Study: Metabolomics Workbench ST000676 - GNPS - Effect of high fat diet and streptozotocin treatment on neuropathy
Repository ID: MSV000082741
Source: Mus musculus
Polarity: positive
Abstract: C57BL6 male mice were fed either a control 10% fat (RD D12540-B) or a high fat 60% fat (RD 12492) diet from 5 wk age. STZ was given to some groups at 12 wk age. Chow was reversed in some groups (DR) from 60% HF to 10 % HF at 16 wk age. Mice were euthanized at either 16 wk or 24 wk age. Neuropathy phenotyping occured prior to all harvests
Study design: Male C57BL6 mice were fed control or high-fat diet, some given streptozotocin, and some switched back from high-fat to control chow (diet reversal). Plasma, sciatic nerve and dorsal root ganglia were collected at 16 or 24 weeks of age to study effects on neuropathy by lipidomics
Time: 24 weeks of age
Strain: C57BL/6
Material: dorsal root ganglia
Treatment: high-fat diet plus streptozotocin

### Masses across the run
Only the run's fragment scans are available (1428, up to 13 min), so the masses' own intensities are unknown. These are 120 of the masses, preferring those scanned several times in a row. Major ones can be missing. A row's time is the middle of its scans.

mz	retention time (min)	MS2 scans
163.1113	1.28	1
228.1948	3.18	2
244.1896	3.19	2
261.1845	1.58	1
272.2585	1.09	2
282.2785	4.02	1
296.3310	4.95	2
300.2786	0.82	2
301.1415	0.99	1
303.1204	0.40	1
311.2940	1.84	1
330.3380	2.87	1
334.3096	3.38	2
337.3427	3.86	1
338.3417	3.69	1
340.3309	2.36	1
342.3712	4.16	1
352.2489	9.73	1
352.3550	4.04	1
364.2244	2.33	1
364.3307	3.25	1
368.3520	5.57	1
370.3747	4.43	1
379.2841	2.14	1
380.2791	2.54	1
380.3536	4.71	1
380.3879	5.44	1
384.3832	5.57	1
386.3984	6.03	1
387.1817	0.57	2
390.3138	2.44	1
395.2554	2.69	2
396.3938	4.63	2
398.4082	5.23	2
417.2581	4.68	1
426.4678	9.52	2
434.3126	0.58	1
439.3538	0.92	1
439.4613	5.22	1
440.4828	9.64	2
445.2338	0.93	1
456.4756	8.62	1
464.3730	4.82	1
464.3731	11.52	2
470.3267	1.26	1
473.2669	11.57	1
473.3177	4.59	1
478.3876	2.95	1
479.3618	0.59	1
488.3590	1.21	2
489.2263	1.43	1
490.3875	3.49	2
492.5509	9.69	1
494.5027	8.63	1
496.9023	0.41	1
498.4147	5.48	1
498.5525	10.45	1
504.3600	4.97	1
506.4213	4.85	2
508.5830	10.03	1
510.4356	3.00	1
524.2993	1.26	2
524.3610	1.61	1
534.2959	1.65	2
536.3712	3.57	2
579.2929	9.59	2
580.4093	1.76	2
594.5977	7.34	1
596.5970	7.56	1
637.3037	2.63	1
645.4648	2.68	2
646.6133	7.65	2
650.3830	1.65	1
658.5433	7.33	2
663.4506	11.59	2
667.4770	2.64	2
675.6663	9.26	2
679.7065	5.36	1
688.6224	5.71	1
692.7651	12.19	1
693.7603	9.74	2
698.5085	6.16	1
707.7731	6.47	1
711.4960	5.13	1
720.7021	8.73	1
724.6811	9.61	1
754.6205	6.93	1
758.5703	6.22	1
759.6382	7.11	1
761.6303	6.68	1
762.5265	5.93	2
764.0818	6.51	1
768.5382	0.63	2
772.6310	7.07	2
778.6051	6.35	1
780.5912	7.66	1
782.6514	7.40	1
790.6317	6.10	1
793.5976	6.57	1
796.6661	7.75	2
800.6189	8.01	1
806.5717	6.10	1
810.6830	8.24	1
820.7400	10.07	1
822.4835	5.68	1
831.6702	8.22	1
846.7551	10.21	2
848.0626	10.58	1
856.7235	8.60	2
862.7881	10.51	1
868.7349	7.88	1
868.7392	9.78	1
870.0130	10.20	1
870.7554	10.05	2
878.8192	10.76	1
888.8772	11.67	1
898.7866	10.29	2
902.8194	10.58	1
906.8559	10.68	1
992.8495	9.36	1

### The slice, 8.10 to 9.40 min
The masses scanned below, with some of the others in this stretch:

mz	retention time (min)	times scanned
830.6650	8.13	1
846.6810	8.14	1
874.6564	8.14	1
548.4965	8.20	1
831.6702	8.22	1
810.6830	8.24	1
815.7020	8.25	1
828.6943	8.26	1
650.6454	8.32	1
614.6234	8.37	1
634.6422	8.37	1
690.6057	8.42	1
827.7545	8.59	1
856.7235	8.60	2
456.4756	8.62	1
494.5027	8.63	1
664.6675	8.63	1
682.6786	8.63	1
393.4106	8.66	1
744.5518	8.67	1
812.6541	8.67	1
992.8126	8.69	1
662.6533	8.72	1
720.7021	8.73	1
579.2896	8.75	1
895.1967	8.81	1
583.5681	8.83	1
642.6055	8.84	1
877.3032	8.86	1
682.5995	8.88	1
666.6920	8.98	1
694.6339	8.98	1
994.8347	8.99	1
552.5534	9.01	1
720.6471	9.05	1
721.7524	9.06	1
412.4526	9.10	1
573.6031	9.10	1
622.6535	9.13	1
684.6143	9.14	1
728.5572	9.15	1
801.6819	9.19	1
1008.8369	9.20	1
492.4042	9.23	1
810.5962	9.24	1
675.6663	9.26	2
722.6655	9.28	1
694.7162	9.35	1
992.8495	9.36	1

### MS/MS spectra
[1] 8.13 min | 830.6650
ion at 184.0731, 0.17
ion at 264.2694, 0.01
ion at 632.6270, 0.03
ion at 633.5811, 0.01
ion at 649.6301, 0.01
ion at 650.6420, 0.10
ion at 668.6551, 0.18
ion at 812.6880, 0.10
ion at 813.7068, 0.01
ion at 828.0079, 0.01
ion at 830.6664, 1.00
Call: Level 3: PC 39:1 | C47H92NO8P | [M+H]+. Only the total of carbons and double bonds is known.
Peak assignments: 184.0731: C5H15NO4P+; 264.2694: C18H34N+; 633.5811: C41H77O4+; 649.6301: C46H81O+; 650.6420: C42H84NO3+; 668.6551: C42H86NO4+; 830.6664: C47H93NO8P+ precursor

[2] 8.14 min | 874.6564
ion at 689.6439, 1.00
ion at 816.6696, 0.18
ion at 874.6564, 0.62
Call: Ion formula C48H93NO10P+; adduct and structure open. (p = 1.00).
Peak assignments: 689.6439: C45H85O4+; 874.6564: C48H93NO10P+ precursor

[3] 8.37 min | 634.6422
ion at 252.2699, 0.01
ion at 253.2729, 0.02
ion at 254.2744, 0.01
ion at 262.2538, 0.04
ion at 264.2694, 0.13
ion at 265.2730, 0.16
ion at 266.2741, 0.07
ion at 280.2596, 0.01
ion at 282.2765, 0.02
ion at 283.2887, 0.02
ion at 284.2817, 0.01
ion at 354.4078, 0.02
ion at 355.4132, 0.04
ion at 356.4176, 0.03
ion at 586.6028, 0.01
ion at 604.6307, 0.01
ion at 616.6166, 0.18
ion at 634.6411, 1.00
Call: A weak lead: Cer 42:1;O2, C42H83NO3, [M+H-H2O]+. The selected precursor is its M+2 isotope peak. (p = 0.65)

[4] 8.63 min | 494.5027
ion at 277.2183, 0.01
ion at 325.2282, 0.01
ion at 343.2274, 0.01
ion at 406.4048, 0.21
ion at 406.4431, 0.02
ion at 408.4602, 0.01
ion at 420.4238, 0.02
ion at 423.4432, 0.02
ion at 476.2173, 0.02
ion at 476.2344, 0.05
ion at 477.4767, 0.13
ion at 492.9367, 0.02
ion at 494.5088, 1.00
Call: Losses from the precursor: NH3 to 477.4767. Formula candidates: C31H64N3O+ 0.81. The first would be C31H63N3O as [M+H]+. Assuming C31H64N3O+: fragment formulas: 477.4767 C31H61N2O+, 406.4048 C27H52NO+.

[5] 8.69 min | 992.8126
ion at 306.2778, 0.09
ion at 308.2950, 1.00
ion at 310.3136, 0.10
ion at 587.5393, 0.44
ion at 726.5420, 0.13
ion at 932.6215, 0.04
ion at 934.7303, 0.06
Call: Ion C59H111NO8P+, likely [M+H]+ of C59H110NO8P; structure open. (p = 0.77).
Peak assignments: 306.2778: C20H36NO+; 308.2950: C20H38NO+; 587.5393: C39H71O3+; 726.5420: C41H77NO7P+; 934.7303: C55H101NO8P+

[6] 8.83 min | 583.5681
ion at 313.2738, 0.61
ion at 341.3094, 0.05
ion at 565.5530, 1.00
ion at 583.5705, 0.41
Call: Ion formula C37H75O4+; adduct and structure open. (p = 1.00). Class: Glycerolipids.
Peak assignments: 313.2738: C19H37O3+; 565.5530: C37H73O3+; 583.5705: C37H75O4+ precursor

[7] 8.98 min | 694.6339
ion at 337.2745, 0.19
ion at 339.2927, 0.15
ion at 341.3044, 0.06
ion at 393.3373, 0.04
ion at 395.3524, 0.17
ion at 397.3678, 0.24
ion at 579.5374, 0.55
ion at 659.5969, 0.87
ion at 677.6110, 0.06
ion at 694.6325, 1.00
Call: Ion formula C43H84NO5+; adduct and structure open. (p = 1.00).
Peak assignments: 337.2745: C21H37O3+; 339.2927: C24H37N+•; 341.3044: C21H41O3+; 393.3373: C25H45O3+; 395.3524: C25H47O3+; 397.3678: C25H49O3+; 659.5969: C43H79O4+; 677.6110: C43H81O5+; 694.6325: C43H84NO5+ precursor

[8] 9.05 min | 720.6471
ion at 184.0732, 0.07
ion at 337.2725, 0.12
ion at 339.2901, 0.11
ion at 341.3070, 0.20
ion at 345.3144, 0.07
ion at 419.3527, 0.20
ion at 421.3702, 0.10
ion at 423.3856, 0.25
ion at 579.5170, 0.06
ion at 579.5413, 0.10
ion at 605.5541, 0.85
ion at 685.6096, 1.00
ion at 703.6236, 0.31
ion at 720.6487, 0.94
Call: Ion formula C45H86NO5+; adduct and structure open. (p = 0.99).
Peak assignments: 337.2725: C21H37O3+; 339.2901: C21H39O3+; 341.3070: C24H39N+•; 345.3144: C24H41O+; 419.3527: C27H47O3+; 605.5541: C42H71NO+•; 685.6096: C45H81O4+; 703.6236: C45H83O5+; 720.6487: C45H86NO5+ precursor

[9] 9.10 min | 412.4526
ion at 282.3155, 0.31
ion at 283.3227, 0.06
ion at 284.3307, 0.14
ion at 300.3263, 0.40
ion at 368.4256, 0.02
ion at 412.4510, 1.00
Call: Ion C27H58NO+, likely [M]+ of C27H58NO; structure open. (p = 0.92).
Peak assignments: 282.3155: C19H40N+; 284.3307: C19H42N+; 300.3263: C19H42NO+; 368.4256: C25H54N+; 412.4510: C27H58NO+ precursor

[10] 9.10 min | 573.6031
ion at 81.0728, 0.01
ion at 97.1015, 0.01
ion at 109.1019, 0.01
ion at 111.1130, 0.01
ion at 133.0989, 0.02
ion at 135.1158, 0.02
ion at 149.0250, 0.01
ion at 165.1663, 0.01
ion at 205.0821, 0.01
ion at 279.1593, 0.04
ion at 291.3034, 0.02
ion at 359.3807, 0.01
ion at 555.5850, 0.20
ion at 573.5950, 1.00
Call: By mass alone: 135.1158 C10H15+, 109.1019 C8H13+, 97.1015 C7H13+.

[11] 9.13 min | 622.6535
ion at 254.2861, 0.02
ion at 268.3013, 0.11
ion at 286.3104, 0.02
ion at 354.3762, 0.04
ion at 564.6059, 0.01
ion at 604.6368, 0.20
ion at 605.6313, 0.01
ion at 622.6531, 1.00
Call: Ion C41H84NO2+, likely [M+H]+ of C41H83NO2; structure open. (p = 0.97).
Possible structures for C41H83NO2 [M+H]+ (probability): CCCCCCCCCCCCCCCCCCCCCCC(=O)NC(C)C(O)CCCCCCCCCCCCCCC (in silico), p=0.19; something else, p=0.81
Peak assignments: 286.3104: C18H40NO+; 564.6059: C38H78NO+; 604.6368: C41H82NO+; 622.6531: C41H84NO2+ precursor

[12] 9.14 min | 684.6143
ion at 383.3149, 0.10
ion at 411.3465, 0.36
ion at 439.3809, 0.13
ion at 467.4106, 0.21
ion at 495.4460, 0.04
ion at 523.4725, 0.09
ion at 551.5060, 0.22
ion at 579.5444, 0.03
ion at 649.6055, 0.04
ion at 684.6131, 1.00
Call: Ion formula C41H82NO6+; adduct and structure open. (p = 1.00).
Peak assignments: 383.3149: C23H43O4+; 411.3465: C25H47O4+; 467.4106: C29H55O4+; 523.4725: C33H63O4+; 684.6131: C41H82NO6+ precursor

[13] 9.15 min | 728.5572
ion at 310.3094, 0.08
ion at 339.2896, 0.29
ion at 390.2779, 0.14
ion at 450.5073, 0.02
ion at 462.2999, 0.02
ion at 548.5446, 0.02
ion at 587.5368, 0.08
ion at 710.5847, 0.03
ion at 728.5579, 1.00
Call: Ion C41H79NO7P+, likely [M+H]+ of C41H78NO7P; structure open. (p = 0.96).
Peak assignments: 310.3094: C20H40NO+; 339.2896: C21H39O3+; 462.2999: C23H45NO6P+; 587.5368: C39H71O3+; 728.5579: C41H79NO7P+ precursor

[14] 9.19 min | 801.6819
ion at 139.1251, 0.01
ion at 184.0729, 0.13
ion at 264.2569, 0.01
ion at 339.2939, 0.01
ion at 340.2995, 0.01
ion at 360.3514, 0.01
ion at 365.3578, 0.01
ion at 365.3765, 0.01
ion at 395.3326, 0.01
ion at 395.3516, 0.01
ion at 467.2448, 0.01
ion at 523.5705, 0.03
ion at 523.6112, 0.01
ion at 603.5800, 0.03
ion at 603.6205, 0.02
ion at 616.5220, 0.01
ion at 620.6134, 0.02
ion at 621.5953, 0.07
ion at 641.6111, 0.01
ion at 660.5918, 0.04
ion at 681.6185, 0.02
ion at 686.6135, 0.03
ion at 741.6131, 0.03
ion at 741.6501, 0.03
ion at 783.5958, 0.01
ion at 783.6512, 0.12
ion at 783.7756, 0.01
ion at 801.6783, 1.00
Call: Fragments are those of a sphingomyelin. Mass fits SM 41:1;O2, C46H93N2O6P, as [M+H]+. Only the total of carbons and double bonds is known.
Peak assignments: 184.0729: C5H15NO4P+; 340.2995: C24H38N+; 365.3765: C25H49O+; 395.3326: C28H43O+; 395.3516: C25H47O3+; 603.6205: C40H79N2O+; 620.6134: C44H78N+; 741.6131: C44H86O6P+; 741.6501: C45H90O5P+; 801.6783: C46H94N2O6P+ precursor

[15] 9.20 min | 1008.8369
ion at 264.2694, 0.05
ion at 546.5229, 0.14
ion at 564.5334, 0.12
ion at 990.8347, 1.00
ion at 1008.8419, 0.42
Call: Ion C60H114NO10+, likely [M+H]+ of C60H113NO10; structure open. (p = 0.98). Class: Sphingolipids.
Possible structures for C60H113NO10 [M+H]+ (probability): CCCCCCC=CCCCCCCCCCC(=O)OC1C(OCC(NC(=O)C(O)CCCCCCCCCCCCCCCC)C(O)C=CCCCCCCCCCCCCC)OC(CO)C(O)C1O, p=0.50; something else, p=0.50
Peak assignments: 264.2694: C18H34N+; 564.5334: C36H70NO3+; 990.8347: C60H112NO9+; 1008.8419: C60H114NO10+ precursor

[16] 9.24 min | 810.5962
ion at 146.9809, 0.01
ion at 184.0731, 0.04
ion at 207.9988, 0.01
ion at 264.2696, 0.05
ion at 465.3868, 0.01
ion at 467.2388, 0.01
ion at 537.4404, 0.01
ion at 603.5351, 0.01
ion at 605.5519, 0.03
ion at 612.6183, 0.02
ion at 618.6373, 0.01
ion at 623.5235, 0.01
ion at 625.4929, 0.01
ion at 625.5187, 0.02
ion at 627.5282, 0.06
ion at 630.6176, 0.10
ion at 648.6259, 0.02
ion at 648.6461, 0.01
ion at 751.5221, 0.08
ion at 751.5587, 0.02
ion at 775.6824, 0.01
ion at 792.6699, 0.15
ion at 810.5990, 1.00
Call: Ion formula probably C44H86NNaO8P+. (p = 0.60).
Peak assignments: 146.9809: C2H5NaO4P+; 207.9988: C3H8NNaO6P+; 264.2696: C18H34N+; 751.5221: C41H77NaO8P+; 810.5990: C44H86NNaO8P+ precursor

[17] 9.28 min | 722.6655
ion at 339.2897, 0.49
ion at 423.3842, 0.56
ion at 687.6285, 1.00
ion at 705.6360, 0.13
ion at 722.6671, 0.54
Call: DG 18:1_24:1, C45H84O5, [M+NH4]+; diacylglycerol by its class-specific fragments.
Peak assignments: 339.2897: C21H39O3+; 423.3842: C27H51O3+; 687.6285: C45H83O4+; 705.6360: C45H85O5+; 722.6671: C45H88NO5+ precursor

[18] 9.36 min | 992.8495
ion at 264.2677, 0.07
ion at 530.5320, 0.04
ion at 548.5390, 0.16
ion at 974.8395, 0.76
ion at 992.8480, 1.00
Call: Ion C60H114NO9+, likely [M+H]+ of C60H113NO9; structure open. (p = 0.98).
Possible structures for C60H113NO9 [M+H]+ (probability): CCCCCCCCC=CCCCCCCCC(=O)OCC1OC(OCC(NC(=O)CCCCCCCCCCCCCCCCC)C(O)C=CCCCCCCCCCCCCC)C(O)C(O)C1O (in silico), p=0.09; CCCCCCC=CCCCCCCCCCC(=O)OC1C(OCC(NC(=O)CCCCCCCCCCCCCCCCC)C(O)C=CCCCCCCCCCCCCC)OC(CO)C(O)C1O (in silico), p=0.06; something else, p=0.85
Peak assignments: 264.2677: C18H34N+; 548.5390: C36H70NO2+; 974.8395: C60H112NO8+; 992.8480: C60H114NO9+ precursor

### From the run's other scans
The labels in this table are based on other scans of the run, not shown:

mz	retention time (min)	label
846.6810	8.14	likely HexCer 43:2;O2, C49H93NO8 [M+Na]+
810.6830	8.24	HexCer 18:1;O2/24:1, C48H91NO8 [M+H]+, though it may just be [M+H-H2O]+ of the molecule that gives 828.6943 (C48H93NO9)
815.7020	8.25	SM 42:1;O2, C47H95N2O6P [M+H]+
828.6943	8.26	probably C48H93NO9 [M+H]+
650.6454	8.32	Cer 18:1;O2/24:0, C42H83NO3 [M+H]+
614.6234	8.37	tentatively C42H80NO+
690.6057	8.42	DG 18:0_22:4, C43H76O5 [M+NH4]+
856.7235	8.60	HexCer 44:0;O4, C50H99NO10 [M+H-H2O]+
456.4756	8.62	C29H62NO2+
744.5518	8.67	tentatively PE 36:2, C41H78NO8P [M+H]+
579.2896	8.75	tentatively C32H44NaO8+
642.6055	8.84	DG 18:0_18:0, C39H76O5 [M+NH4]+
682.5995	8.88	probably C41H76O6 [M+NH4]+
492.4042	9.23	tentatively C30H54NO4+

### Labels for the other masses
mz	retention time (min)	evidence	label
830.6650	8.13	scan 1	PC 39:1, C47H92NO8P [M+H]+
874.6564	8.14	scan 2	C48H93NO10P+
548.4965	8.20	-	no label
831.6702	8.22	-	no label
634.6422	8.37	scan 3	perhaps an isotope peak of C42H82NO2+
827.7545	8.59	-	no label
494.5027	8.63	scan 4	no label
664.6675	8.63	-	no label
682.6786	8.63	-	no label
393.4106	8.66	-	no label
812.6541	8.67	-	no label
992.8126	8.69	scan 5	probably C59H110NO8P [M+H]+
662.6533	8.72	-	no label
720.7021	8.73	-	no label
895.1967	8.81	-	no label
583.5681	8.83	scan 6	C37H75O4+
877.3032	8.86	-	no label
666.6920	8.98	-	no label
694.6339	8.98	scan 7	C43H84NO5+
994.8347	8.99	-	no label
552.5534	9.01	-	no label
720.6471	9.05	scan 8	C45H86NO5+
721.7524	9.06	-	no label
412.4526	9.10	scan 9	probably C27H58NO [M]+
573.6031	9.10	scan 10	no label
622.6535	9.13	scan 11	probably C41H83NO2 [M+H]+
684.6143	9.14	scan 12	C41H82NO6+
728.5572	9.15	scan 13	probably C41H78NO7P [M+H]+
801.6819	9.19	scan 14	SM 41:1;O2, C46H93N2O6P [M+H]+
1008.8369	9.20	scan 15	probably C60H113NO10 [M+H]+
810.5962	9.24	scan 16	tentatively C44H86NNaO8P+
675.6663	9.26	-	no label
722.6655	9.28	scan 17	DG 18:1_24:1, C45H84O5 [M+NH4]+
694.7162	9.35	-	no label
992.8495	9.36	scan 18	probably C60H113NO9 [M+H]+